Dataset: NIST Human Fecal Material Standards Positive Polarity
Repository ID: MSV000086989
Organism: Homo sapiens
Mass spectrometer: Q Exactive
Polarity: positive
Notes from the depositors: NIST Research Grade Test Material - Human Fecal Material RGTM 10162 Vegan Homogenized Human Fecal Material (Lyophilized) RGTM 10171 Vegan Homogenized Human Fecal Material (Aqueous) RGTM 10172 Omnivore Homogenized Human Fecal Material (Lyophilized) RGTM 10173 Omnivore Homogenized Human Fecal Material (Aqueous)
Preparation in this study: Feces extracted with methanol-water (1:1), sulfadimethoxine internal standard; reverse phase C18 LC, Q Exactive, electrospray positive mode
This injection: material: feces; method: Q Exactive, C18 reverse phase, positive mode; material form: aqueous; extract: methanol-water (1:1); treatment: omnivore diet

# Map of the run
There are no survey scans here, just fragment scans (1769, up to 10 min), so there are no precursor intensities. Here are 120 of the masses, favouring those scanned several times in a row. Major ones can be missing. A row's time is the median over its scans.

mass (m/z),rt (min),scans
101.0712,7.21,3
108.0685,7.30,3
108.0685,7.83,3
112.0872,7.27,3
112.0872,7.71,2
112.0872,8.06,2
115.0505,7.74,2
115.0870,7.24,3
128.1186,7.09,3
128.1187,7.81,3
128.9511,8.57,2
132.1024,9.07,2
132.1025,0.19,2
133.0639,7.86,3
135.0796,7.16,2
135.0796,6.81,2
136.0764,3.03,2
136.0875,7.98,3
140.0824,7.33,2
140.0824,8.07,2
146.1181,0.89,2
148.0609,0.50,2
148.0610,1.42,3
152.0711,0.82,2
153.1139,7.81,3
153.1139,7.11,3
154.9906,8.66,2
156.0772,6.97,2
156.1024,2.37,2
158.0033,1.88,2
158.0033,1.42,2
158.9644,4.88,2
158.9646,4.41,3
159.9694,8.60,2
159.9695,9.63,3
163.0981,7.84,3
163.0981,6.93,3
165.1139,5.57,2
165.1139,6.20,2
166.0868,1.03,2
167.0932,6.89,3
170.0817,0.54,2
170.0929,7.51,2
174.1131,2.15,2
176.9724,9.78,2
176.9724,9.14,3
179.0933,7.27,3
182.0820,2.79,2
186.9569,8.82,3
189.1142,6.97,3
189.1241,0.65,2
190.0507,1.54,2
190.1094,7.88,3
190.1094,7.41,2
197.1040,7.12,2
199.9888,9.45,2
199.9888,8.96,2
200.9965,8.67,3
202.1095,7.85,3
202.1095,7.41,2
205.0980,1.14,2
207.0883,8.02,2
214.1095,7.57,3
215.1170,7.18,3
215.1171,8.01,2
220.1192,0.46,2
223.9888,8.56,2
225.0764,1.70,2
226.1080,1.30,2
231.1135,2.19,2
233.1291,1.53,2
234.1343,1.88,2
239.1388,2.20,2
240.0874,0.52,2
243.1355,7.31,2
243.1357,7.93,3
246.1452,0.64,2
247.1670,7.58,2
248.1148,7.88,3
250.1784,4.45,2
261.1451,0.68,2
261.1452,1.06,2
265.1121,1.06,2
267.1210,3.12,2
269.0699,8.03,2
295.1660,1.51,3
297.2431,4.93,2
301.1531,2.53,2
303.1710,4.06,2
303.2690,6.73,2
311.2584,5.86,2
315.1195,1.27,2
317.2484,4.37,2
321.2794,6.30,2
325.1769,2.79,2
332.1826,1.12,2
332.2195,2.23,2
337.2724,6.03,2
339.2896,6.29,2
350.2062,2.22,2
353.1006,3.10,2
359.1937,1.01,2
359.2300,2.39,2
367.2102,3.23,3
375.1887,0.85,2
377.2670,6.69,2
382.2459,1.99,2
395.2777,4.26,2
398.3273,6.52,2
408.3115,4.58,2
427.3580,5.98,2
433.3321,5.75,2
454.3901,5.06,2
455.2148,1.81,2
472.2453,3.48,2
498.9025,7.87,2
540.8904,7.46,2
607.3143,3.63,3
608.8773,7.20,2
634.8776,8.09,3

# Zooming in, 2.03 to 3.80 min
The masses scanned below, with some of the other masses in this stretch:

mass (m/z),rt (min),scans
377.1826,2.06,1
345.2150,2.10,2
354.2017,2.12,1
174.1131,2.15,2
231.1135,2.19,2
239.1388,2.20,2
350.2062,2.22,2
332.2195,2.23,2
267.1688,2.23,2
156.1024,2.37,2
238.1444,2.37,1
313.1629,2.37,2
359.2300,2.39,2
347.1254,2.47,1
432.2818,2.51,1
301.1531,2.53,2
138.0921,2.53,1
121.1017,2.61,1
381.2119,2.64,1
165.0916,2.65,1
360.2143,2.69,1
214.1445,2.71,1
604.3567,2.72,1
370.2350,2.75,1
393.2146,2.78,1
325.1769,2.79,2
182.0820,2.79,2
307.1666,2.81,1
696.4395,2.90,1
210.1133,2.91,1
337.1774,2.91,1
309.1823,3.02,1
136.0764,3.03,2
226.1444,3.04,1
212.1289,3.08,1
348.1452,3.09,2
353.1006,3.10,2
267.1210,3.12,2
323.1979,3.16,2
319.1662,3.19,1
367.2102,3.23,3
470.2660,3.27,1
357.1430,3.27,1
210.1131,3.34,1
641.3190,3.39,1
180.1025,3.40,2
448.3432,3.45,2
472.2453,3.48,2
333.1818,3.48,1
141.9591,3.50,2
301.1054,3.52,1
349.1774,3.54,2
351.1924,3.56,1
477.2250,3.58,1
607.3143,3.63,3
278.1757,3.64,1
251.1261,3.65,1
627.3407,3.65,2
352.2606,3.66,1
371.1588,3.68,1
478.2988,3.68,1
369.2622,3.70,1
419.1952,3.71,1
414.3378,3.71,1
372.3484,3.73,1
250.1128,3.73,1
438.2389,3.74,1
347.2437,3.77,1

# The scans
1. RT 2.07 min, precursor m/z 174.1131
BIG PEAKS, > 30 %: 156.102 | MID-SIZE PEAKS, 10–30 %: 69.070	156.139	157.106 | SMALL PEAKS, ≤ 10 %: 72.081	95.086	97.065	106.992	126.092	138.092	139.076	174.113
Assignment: C8H16NO3+; most likely C8H15NO3 as [M+H]+. No structure assigned.
Fragment ions: 69.070: C5H9+ | 72.081: C4H10N+ | 95.086: C7H11+ loss of CH5NO3 | 97.065: C6H9O+ loss of C2H7NO2 | 126.092: C7H12NO+ loss of CH4O2 | 138.092: C8H12NO+ loss of 2 H2O | 139.076: C8H11O2+ loss of H2O + NH3 | 156.102: C8H14NO2+ loss of H2O | 174.113: C8H16NO3+ precursor

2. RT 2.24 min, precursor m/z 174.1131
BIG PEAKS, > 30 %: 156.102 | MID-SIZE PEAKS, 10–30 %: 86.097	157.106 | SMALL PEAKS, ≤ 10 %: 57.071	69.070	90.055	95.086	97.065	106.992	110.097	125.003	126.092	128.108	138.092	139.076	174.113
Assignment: C8H16NO3+; most likely C8H15NO3 as [M+H]+. No structure assigned.
Structure candidates for C8H15NO3 [M+H]+, most likely first: N-acetyl-l-leucine, CC(=O)NC(CC(C)C)C(=O)O, p=0.08 | acetyl (2S,3S)-2-amino-3-methylpentanoate, CCC(C)C(N)C(=O)OC(C)=O, p=0.04 | N-Acetyl-allo-isoleucine, CCC(C)C(NC(C)=O)C(=O)O, p=0.04 | N-acetyl-d-norleucine, CCCCC(NC(C)=O)C(=O)O, p=0.03 | other, p=0.81
Fragment ions: 57.071: C4H9+ | 69.070: C5H9+ | 86.097: C5H12N+ loss of C3H4O3 | 90.055: C3H8NO2+ loss of C5H8O | 95.086: C7H11+ loss of CH5NO3 | 97.065: C6H9O+ loss of C2H7NO2 | 110.097: C7H12N+ loss of CH2O2 + H2O | 126.092: C7H12NO+ loss of CH4O2 | 128.108: C7H14NO+ loss of CH2O2 | 138.092: C8H12NO+ loss of 2 H2O | 139.076: C8H11O2+ loss of H2O + NH3 | 156.102: C8H14NO2+ loss of H2O | 174.113: C8H16NO3+ precursor

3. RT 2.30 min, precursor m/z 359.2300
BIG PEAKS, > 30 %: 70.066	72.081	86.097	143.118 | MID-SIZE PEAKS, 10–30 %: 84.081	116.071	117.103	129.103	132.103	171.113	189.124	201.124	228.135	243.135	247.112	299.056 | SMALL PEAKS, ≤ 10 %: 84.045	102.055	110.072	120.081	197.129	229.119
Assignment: C16H31N4O5+; most likely C16H30N4O5 as [M+H]+. No structure assigned.
Fragment ions: 70.066: C4H8N+ | 72.081: C4H10N+ | 84.045: C4H6NO+ | 84.081: C5H10N+ | 86.097: C5H12N+ | 102.055: C4H8NO2+ | 110.072: C5H8N3+ | 116.071: C5H10NO2+ | 117.103: C5H13N2O+ | 120.081: C8H10N+ | 129.103: C6H13N2O+ | 132.103: C6H14NO2+ | 143.118: C7H15N2O+ | 171.113: C8H15N2O2+ | 189.124: C8H17N2O3+ | 197.129: C10H17N2O2+ | 201.124: C9H17N2O3+ | 228.135: C10H18N3O3+ | 229.119: C10H17N2O4+ | 243.135: C11H19N2O4+

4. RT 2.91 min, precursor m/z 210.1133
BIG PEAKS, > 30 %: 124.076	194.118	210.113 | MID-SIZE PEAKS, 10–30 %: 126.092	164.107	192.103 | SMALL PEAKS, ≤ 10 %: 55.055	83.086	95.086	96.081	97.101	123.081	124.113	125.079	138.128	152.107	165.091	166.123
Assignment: Ion formula C11H16NO3+; adduct and structure open.
Fragment ions: 55.055: C4H7+ | 83.086: C6H11+ | 95.086: C7H11+ | 96.081: C6H10N+ | 97.101: C7H13+ | 123.081: C8H11O+ loss of C3H5NO2 | 124.076: C7H10NO+ loss of C4H6O2 | 124.113: C8H14N+ loss of C3H2O3 | 126.092: C7H12NO+ loss of C4H4O2 | 138.128: C9H16N+ loss of C2O3 | 152.107: C9H14NO+ loss of C2H2O2 | 164.107: C10H14NO+ loss of CH2O2 | 165.091: C10H13O2+ loss of CH3NO | 166.123: C10H16NO+ loss of CO2 | 192.103: C11H14NO2+ loss of H2O | 210.113: C11H16NO3+ precursor

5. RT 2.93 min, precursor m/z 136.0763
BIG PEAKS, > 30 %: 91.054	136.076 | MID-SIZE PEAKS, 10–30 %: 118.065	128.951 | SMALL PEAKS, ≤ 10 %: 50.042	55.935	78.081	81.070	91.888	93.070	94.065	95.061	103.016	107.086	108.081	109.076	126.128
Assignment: Ion formula C8H10NO+; adduct and structure open.
Fragment ions: 81.070: C6H9+ loss of C2HNO | 91.054: C7H7+ loss of CH3NO | 93.070: C7H9+ loss of HNCO | 94.065: C6H8N+ loss of C2H2O | 108.081: C7H10N+ loss of CO | 118.065: C8H8N+ loss of H2O | 136.076: C8H10NO+ precursor

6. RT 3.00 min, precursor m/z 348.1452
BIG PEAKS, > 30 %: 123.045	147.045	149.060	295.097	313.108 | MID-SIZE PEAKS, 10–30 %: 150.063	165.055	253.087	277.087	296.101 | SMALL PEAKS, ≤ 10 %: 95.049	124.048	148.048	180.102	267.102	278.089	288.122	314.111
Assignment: C18H22NO6+; most likely C18H18O6 as [M+NH4]+. No structure assigned.
Structure candidates for C18H18O6 [M+NH4]+, most likely first: O=C(O)CC(c1cccc(O)c1)C(CC(=O)O)c1cccc(O)c1 (in silico), p=0.12 | O=C(O)CCc1ccc(Oc2cc(CCC(=O)O)ccc2O)cc1, p=0.04 | other, p=0.84
Fragment ions: 95.049: C6H7O+ | 123.045: C7H7O2+ | 147.045: C9H7O2+ | 149.060: C9H9O2+ | 165.055: C9H9O3+ | 180.102: C10H14NO2+ | 253.087: C16H13O3+ | 267.102: C17H15O3+ | 277.087: C18H13O3+ | 295.097: C18H15O4+ loss of 2 H2O + NH3 | 313.108: C18H17O5+ loss of H2O + NH3

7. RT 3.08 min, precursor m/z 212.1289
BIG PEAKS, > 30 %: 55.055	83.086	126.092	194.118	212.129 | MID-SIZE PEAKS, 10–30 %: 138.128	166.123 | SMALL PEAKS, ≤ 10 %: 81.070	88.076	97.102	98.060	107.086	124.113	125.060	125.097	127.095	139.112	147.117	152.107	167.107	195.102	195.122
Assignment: Ion formula C11H18NO3+; adduct and structure open.
Fragment ions: 55.055: C4H7+ | 81.070: C6H9+ | 83.086: C6H11+ | 88.076: C4H10NO+ | 97.102: C7H13+ | 98.060: C5H8NO+ | 107.086: C8H11+ | 124.113: C8H14N+ loss of C3H4O3 | 125.060: C7H9O2+ loss of C4H9NO | 125.097: C8H13O+ loss of C3H5NO2 | 126.092: C7H12NO+ loss of C4H6O2 | 138.128: C9H16N+ loss of C2H2O3 | 139.112: C9H15O+ loss of C2H3NO2 | 152.107: C9H14NO+ loss of C2H4O2 | 166.123: C10H16NO+ loss of CH2O2 | 167.107: C10H15O2+ loss of CH3NO | 194.118: C11H16NO2+ loss of H2O | 195.102: C11H15O3+ loss of NH3 | 212.129: C11H18NO3+ precursor

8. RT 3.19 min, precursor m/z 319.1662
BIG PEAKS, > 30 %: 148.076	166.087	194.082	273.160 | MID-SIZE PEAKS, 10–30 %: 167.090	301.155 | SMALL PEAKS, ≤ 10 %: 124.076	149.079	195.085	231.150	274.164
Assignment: Ion formula C17H23N2O4+; adduct and structure open.
Fragment ions: 124.076: C7H10NO+ | 148.076: C9H10NO+ | 166.087: C9H12NO2+ | 194.082: C10H12NO3+ | 231.150: C14H19N2O+ loss of C3H4O3 | 273.160: C16H21N2O2+ loss of CH2O2 | 301.155: C17H21N2O3+ loss of H2O

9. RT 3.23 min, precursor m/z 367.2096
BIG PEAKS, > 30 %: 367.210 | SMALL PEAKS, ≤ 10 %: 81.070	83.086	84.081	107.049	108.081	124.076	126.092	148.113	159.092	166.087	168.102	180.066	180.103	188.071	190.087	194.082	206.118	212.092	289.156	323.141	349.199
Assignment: Ion C16H27N6O4+; neutral C16H26N6O4, RDBE 7; structure open.
Fragment ions: 81.070: C6H9+ | 83.086: C6H11+ | 84.081: C5H10N+ | 107.049: C7H7O+ | 108.081: C7H10N+ | 124.076: C7H10NO+ | 126.092: C7H12NO+ | 148.113: C10H14N+ | 159.092: C10H11N2+ | 166.087: C9H12NO2+ | 168.102: C9H14NO2+ | 180.066: C9H10NO3+ | 180.103: C10H14NO2+ | 188.071: C11H10NO2+ | 190.087: C11H12NO2+ | 194.082: C10H12NO3+ | 206.118: C12H16NO2+ | 212.092: C10H14NO4+ | 349.199: C16H25N6O3+ loss of H2O | 367.210: C16H27N6O4+ precursor

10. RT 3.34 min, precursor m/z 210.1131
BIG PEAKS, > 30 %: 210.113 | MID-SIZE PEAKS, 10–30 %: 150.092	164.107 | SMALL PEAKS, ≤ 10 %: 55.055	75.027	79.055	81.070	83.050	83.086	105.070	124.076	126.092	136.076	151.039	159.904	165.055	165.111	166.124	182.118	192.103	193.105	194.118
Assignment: Ion formula C11H16NO3+; adduct and structure open.
Fragment ions: 55.055: C4H7+ | 79.055: C6H7+ | 81.070: C6H9+ | 83.050: C5H7O+ | 83.086: C6H11+ | 105.070: C8H9+ | 124.076: C7H10NO+ loss of C4H6O2 | 126.092: C7H12NO+ loss of C4H4O2 | 136.076: C8H10NO+ loss of C3H6O2 | 150.092: C9H12NO+ loss of C2H4O2 | 151.039: C8H7O3+ loss of C3H9N | 164.107: C10H14NO+ loss of CH2O2 | 165.055: C9H9O3+ loss of C2H7N | 166.124: C10H16NO+ loss of CO2 | 182.118: C10H16NO2+ loss of CO | 192.103: C11H14NO2+ loss of H2O | 210.113: C11H16NO3+ precursor

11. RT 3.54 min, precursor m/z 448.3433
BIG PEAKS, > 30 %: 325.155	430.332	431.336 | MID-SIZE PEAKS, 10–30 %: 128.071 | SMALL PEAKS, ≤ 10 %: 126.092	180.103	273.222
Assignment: Ion formula C27H46NO4+; adduct and structure open.
Fragment ions: 126.092: C7H12NO+ | 128.071: C6H10NO2+ | 180.103: C10H14NO2+ | 273.222: C19H29O+ | 430.332: C27H44NO3+ loss of H2O

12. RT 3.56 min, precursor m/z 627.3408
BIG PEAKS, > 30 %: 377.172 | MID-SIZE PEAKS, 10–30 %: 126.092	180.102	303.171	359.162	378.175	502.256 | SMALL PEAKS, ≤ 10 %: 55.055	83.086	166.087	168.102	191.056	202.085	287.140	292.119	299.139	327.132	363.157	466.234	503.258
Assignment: C33H47N4O8+; most likely C33H46N4O8 as [M+H]+. No structure assigned.
Fragment ions: 55.055: C4H7+ | 83.086: C6H11+ | 126.092: C7H12NO+ | 166.087: C9H12NO2+ | 168.102: C9H14NO2+ | 180.102: C10H14NO2+ | 191.056: C7H11O6+ | 287.140: C16H19N2O3+ | 292.119: C15H18NO5+ | 299.139: C17H19N2O3+ | 303.171: C17H23N2O3+ | 359.162: C19H23N2O5+ | 363.157: C18H23N2O6+ | 377.172: C19H25N2O6+ | 466.234: C26H32N3O5+ | 502.256: C26H36N3O7+

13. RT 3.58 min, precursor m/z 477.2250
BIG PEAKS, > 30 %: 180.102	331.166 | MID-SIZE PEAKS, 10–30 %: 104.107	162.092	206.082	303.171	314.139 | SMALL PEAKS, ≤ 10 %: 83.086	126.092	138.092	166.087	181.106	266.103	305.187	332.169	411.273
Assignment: Ranked ion formulas (unconfirmed): C24H33N2O8+, score 0.21. Neutral losses: C6H10O4 to 331.166. Low-mass fragments fit 138.092 C8H12NO+, 126.092 C7H12NO+, 104.107 C5H14NO+.

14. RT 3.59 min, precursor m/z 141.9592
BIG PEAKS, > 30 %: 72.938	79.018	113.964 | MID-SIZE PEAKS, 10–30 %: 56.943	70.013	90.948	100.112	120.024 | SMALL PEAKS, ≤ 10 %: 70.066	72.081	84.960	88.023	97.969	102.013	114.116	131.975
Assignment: Probably not a sample metabolite as such: iron adduct ion, FeC3H4NO2+.

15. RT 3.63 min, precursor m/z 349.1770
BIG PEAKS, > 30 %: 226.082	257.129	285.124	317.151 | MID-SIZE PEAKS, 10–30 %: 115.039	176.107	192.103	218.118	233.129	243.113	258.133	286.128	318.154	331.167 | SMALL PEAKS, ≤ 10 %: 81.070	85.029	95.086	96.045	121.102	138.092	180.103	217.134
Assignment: C18H25N2O5+; most likely C18H24N2O5 as [M+H]+. No structure assigned. A better scan would help confirm this.
Fragment ions: 81.070: C6H9+ | 85.029: C4H5O2+ | 95.086: C7H11+ | 96.045: C5H6NO+ | 115.039: C5H7O3+ | 121.102: C9H13+ | 138.092: C8H12NO+ | 176.107: C11H14NO+ | 180.103: C10H14NO2+ | 192.103: C11H14NO2+ | 217.134: C13H17N2O+ | 218.118: C13H16NO2+ | 233.129: C13H17N2O2+ | 243.113: C14H15N2O2+ | 257.129: C15H17N2O2+ loss of C3H8O3 | 285.124: C16H17N2O3+ | 317.151: C17H21N2O4+ loss of CH4O | 331.167: C18H23N2O4+ loss of H2O

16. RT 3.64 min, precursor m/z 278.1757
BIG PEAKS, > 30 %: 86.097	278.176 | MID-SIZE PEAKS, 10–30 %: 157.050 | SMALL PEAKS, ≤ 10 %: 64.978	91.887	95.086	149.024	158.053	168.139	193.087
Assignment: Likely O=C(CCCCc1ccc(O)c(O)c1)N1CCCCC1 (C16H23NO3, [M+H]+).
Structure candidates for C16H23NO3 [M+H]+, most likely first: O=C(CCCCc1ccc(O)c(O)c1)N1CCCCC1, p=0.75 | other, p=0.25
Fragment ions: 86.097: C5H12N+ | 95.086: C7H11+ | 149.024: C8H5O3+ | 168.139: C10H18NO+ | 193.087: C11H13O3+ loss of C5H11N | 278.176: C16H24NO3+ precursor

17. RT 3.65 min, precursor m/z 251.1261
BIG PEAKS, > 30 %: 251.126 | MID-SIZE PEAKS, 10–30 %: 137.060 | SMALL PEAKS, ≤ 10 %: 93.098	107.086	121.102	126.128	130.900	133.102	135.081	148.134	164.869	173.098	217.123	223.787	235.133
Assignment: Best ion formula, uncertain: C12H20NaO4+. A better scan would help confirm this.
Fragment ions: 107.086: C8H11+ | 121.102: C9H13+ | 133.102: C10H13+ | 135.081: C9H11O+ | 137.060: C8H9O2+ | 251.126: C12H20NaO4+ precursor

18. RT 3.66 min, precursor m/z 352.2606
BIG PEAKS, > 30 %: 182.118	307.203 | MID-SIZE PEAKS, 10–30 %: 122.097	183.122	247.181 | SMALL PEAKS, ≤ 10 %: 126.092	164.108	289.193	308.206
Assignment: Best ion formula, uncertain: C19H34N3O3+.
Fragment ions: 122.097: C8H12N+ | 126.092: C7H12NO+ | 164.108: C10H14NO+ | 182.118: C10H16NO2+ | 247.181: C15H23N2O+ | 289.193: C17H25N2O2+ | 307.203: C17H27N2O3+ loss of C2H7N

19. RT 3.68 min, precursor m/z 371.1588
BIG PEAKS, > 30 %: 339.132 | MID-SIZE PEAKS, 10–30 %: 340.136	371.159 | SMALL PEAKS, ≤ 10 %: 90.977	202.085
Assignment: Best ion formula, uncertain: C18H24N2NaO5+.
Fragment ions: 202.085: C10H13NNaO2+ | 339.132: C17H20N2NaO4+ loss of CH4O | 371.159: C18H24N2NaO5+ precursor

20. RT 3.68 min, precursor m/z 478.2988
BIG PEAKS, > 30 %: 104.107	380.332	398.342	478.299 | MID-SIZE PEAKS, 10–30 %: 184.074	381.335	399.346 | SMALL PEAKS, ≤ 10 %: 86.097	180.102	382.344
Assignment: Best ion formula, uncertain: C27H44NO4S+.
Fragment ions: 86.097: C5H12N+ | 104.107: C5H14NO+ | 180.102: C10H14NO2+ | 380.332: C27H42N+ loss of H2O4S | 398.342: C27H44NO+ loss of SO3 | 478.299: C27H44NO4S+ precursor

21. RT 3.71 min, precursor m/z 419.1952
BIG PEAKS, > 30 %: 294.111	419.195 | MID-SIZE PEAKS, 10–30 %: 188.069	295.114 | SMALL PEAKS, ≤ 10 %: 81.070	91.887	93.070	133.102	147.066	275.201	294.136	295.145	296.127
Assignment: Best ion formula, uncertain: C23H28N2NaO4+.
Fragment ions: 81.070: C6H9+ | 93.070: C7H9+ | 133.102: C10H13+ | 147.066: C6H11O4+ | 188.069: C9H11NNaO2+ | 294.111: C16H17NNaO3+ | 295.145: C18H19N2O2+ | 296.127: C16H19NNaO3+ | 419.195: C23H28N2NaO4+ precursor

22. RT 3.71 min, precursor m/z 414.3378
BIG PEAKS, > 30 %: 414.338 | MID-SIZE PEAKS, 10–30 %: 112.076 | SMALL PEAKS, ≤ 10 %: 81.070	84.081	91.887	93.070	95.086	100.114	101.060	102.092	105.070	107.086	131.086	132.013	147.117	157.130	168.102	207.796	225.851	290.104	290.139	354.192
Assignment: Best ion formula, uncertain: C27H44NO2+.
Structure candidates for C27H43NO2 [M+H]+, most likely first: CC(CN1CCCC(=O)C1)C1CCC2C3CC=C4CC(O)CCC4(C)C3CCC12C, p=0.14 | CC(CN1CCC(=O)CC1)C1CCC2C3CC=C4CC(O)CCC4(C)C3CCC12C, p=0.10 | CC(C)CCCC(C)C1CCC2C3CC(=O)C4=CC(=NO)CCC4(C)C3CCC12C, p=0.09 | other, p=0.67
Fragment ions: 81.070: C6H9+ | 84.081: C5H10N+ | 93.070: C7H9+ | 95.086: C7H11+ | 101.060: C5H9O2+ | 102.092: C5H12NO+ | 105.070: C8H9+ | 107.086: C8H11+ | 112.076: C6H10NO+ | 131.086: C10H11+ | 147.117: C11H15+ | 168.102: C9H14NO2+ | 414.338: C27H44NO2+ precursor

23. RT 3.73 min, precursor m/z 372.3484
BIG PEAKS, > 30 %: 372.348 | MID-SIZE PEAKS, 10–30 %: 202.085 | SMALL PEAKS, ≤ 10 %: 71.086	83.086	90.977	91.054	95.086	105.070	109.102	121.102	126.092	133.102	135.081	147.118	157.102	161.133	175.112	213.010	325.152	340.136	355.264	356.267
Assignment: Low-mass fragments fit 161.133 C12H17+, 157.102 C12H13+, 147.118 C11H15+, 135.081 C9H11O+, 133.102 C10H13+, 126.092 C7H12NO+, 121.102 C9H13+, 109.102 C8H13+, 105.070 C8H9+, 95.086 C7H11+, 91.054 C7H7+, 83.086 C6H11+, 71.086 C5H11+. Commonly read as 91.054 (benzyl or tropylium), though other structures fit.

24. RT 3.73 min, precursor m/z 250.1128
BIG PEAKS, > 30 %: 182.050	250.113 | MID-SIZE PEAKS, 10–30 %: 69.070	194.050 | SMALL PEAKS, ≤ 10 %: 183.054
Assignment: [M+H]+ of C11H15N5S; best candidate, uncertain: N-(3-methylbut-2-enyl)-2-methylsulfanyl-7H-purin-6-amine, CSc1nc(NCC=C(C)C)c2[nH]cnc2n1.
Structure candidates for C11H15N5S [M+H]+, most likely first: N-(3-methylbut-2-enyl)-2-methylsulfanyl-7H-purin-6-amine, CSc1nc(NCC=C(C)C)c2[nH]cnc2n1, p=0.62 | other, p=0.38
Fragment ions: 69.070: C5H9+ | 182.050: C6H8N5S+ loss of C5H8 | 194.050: C7H8N5S+ loss of C4H8 | 250.113: C11H16N5S+ precursor

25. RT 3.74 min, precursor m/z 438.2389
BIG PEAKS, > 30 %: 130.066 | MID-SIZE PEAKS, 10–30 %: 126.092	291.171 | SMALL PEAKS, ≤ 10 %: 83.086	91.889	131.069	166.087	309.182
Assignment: C25H32N3O4+; most likely C25H31N3O4 as [M+H]+. No structure assigned.
Fragment ions: 83.086: C6H11+ | 126.092: C7H12NO+ | 130.066: C9H8N+ | 166.087: C9H12NO2+ | 291.171: C16H23N2O3+ | 309.182: C16H25N2O4+

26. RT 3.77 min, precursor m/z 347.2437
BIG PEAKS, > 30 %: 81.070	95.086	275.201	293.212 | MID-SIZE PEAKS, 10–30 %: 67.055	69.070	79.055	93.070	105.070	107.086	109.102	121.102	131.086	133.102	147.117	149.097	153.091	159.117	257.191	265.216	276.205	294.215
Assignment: C18H35O6+; most likely C18H34O6 as [M+H]+. No structure assigned.
Fragment ions: 67.055: C5H7+ | 69.070: C5H9+ | 79.055: C6H7+ | 81.070: C6H9+ | 93.070: C7H9+ | 95.086: C7H11+ | 105.070: C8H9+ | 107.086: C8H11+ | 109.102: C8H13+ | 121.102: C9H13+ | 131.086: C10H11+ | 133.102: C10H13+ | 147.117: C11H15+ | 149.097: C10H13O+ | 153.091: C9H13O2+ | 159.117: C12H15+ | 257.191: C18H25O+ | 265.216: C17H29O2+ | 275.201: C18H27O2+ | 293.212: C18H29O3+ loss of 3 H2O

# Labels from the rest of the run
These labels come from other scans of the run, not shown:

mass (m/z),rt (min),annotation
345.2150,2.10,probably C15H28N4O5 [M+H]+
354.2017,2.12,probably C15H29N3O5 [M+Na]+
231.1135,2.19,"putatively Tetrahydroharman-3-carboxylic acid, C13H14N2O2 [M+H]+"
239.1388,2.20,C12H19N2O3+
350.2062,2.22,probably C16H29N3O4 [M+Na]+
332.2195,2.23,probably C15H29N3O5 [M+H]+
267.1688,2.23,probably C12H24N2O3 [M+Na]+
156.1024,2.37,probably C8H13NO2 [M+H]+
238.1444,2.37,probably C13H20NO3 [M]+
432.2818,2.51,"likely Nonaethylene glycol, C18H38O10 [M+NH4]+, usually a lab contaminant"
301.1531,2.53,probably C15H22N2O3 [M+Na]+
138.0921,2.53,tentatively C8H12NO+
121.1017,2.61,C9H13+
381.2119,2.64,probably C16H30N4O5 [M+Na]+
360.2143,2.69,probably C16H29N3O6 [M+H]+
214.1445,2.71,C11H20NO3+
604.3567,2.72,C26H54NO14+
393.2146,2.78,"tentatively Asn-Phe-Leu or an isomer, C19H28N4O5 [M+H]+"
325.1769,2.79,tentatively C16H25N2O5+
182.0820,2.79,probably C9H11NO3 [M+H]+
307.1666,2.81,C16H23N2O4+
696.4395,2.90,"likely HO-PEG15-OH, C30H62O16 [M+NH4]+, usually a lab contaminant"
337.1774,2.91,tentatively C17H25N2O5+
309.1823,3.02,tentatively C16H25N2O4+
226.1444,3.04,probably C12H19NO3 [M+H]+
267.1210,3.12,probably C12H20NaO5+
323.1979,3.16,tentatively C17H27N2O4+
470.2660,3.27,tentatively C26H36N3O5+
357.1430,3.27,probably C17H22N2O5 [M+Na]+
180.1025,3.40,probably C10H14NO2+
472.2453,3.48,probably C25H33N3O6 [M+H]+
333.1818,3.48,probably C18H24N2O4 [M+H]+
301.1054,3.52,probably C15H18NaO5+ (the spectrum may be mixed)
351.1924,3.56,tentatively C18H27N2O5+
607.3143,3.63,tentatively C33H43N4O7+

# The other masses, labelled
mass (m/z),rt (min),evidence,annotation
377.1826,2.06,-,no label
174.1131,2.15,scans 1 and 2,probably C8H15NO3 [M+H]+
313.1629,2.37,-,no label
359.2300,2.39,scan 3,probably C16H30N4O5 [M+H]+
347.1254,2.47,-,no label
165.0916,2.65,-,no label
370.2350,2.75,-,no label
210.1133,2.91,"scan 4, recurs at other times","C11H16NO3+ (perhaps background, or a peak's tail)"
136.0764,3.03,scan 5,C8H10NO+
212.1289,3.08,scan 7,C11H18NO3+
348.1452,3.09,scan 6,probably C18H18O6 [M+NH4]+
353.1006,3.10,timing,probably [M+Na]+ of the molecule that gives 348.1452 (C18H18O6)
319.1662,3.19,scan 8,C17H23N2O4+
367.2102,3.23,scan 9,C16H27N6O4+
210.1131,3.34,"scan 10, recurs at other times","C11H16NO3+ (perhaps background, or a peak's tail)"
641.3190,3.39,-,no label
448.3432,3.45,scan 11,C27H46NO4+
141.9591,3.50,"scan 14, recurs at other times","probably an iron adduct ion (perhaps background, or a peak's tail)"
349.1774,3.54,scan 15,probably C18H24N2O5 [M+H]+
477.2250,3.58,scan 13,no label
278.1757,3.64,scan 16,"likely O=C(CCCCc1ccc(O)c(O)c1)N1CCCCC1, C16H23NO3 [M+H]+"
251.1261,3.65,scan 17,tentatively C12H20NaO4+
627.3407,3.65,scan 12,probably C33H46N4O8 [M+H]+
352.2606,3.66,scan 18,tentatively C19H34N3O3+
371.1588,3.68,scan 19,tentatively C18H24N2NaO5+
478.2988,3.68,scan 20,tentatively C27H44NO4S+
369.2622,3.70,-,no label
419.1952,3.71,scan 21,tentatively C23H28N2NaO4+
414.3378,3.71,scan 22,tentatively C27H44NO2+
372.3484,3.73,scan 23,no label
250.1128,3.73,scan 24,"tentatively N-(3-methylbut-2-enyl)-2-methylsulfanyl-7H-purin-6-amine, C11H15N5S [M+H]+"
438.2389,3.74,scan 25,probably C25H31N3O4 [M+H]+
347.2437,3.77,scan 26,probably C18H34O6 [M+H]+

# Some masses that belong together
- At 3.09 min, 2 masses probably come from one molecule, C18H18O6: 348.1452 [M+NH4]+ and 353.1006 [M+Na]+.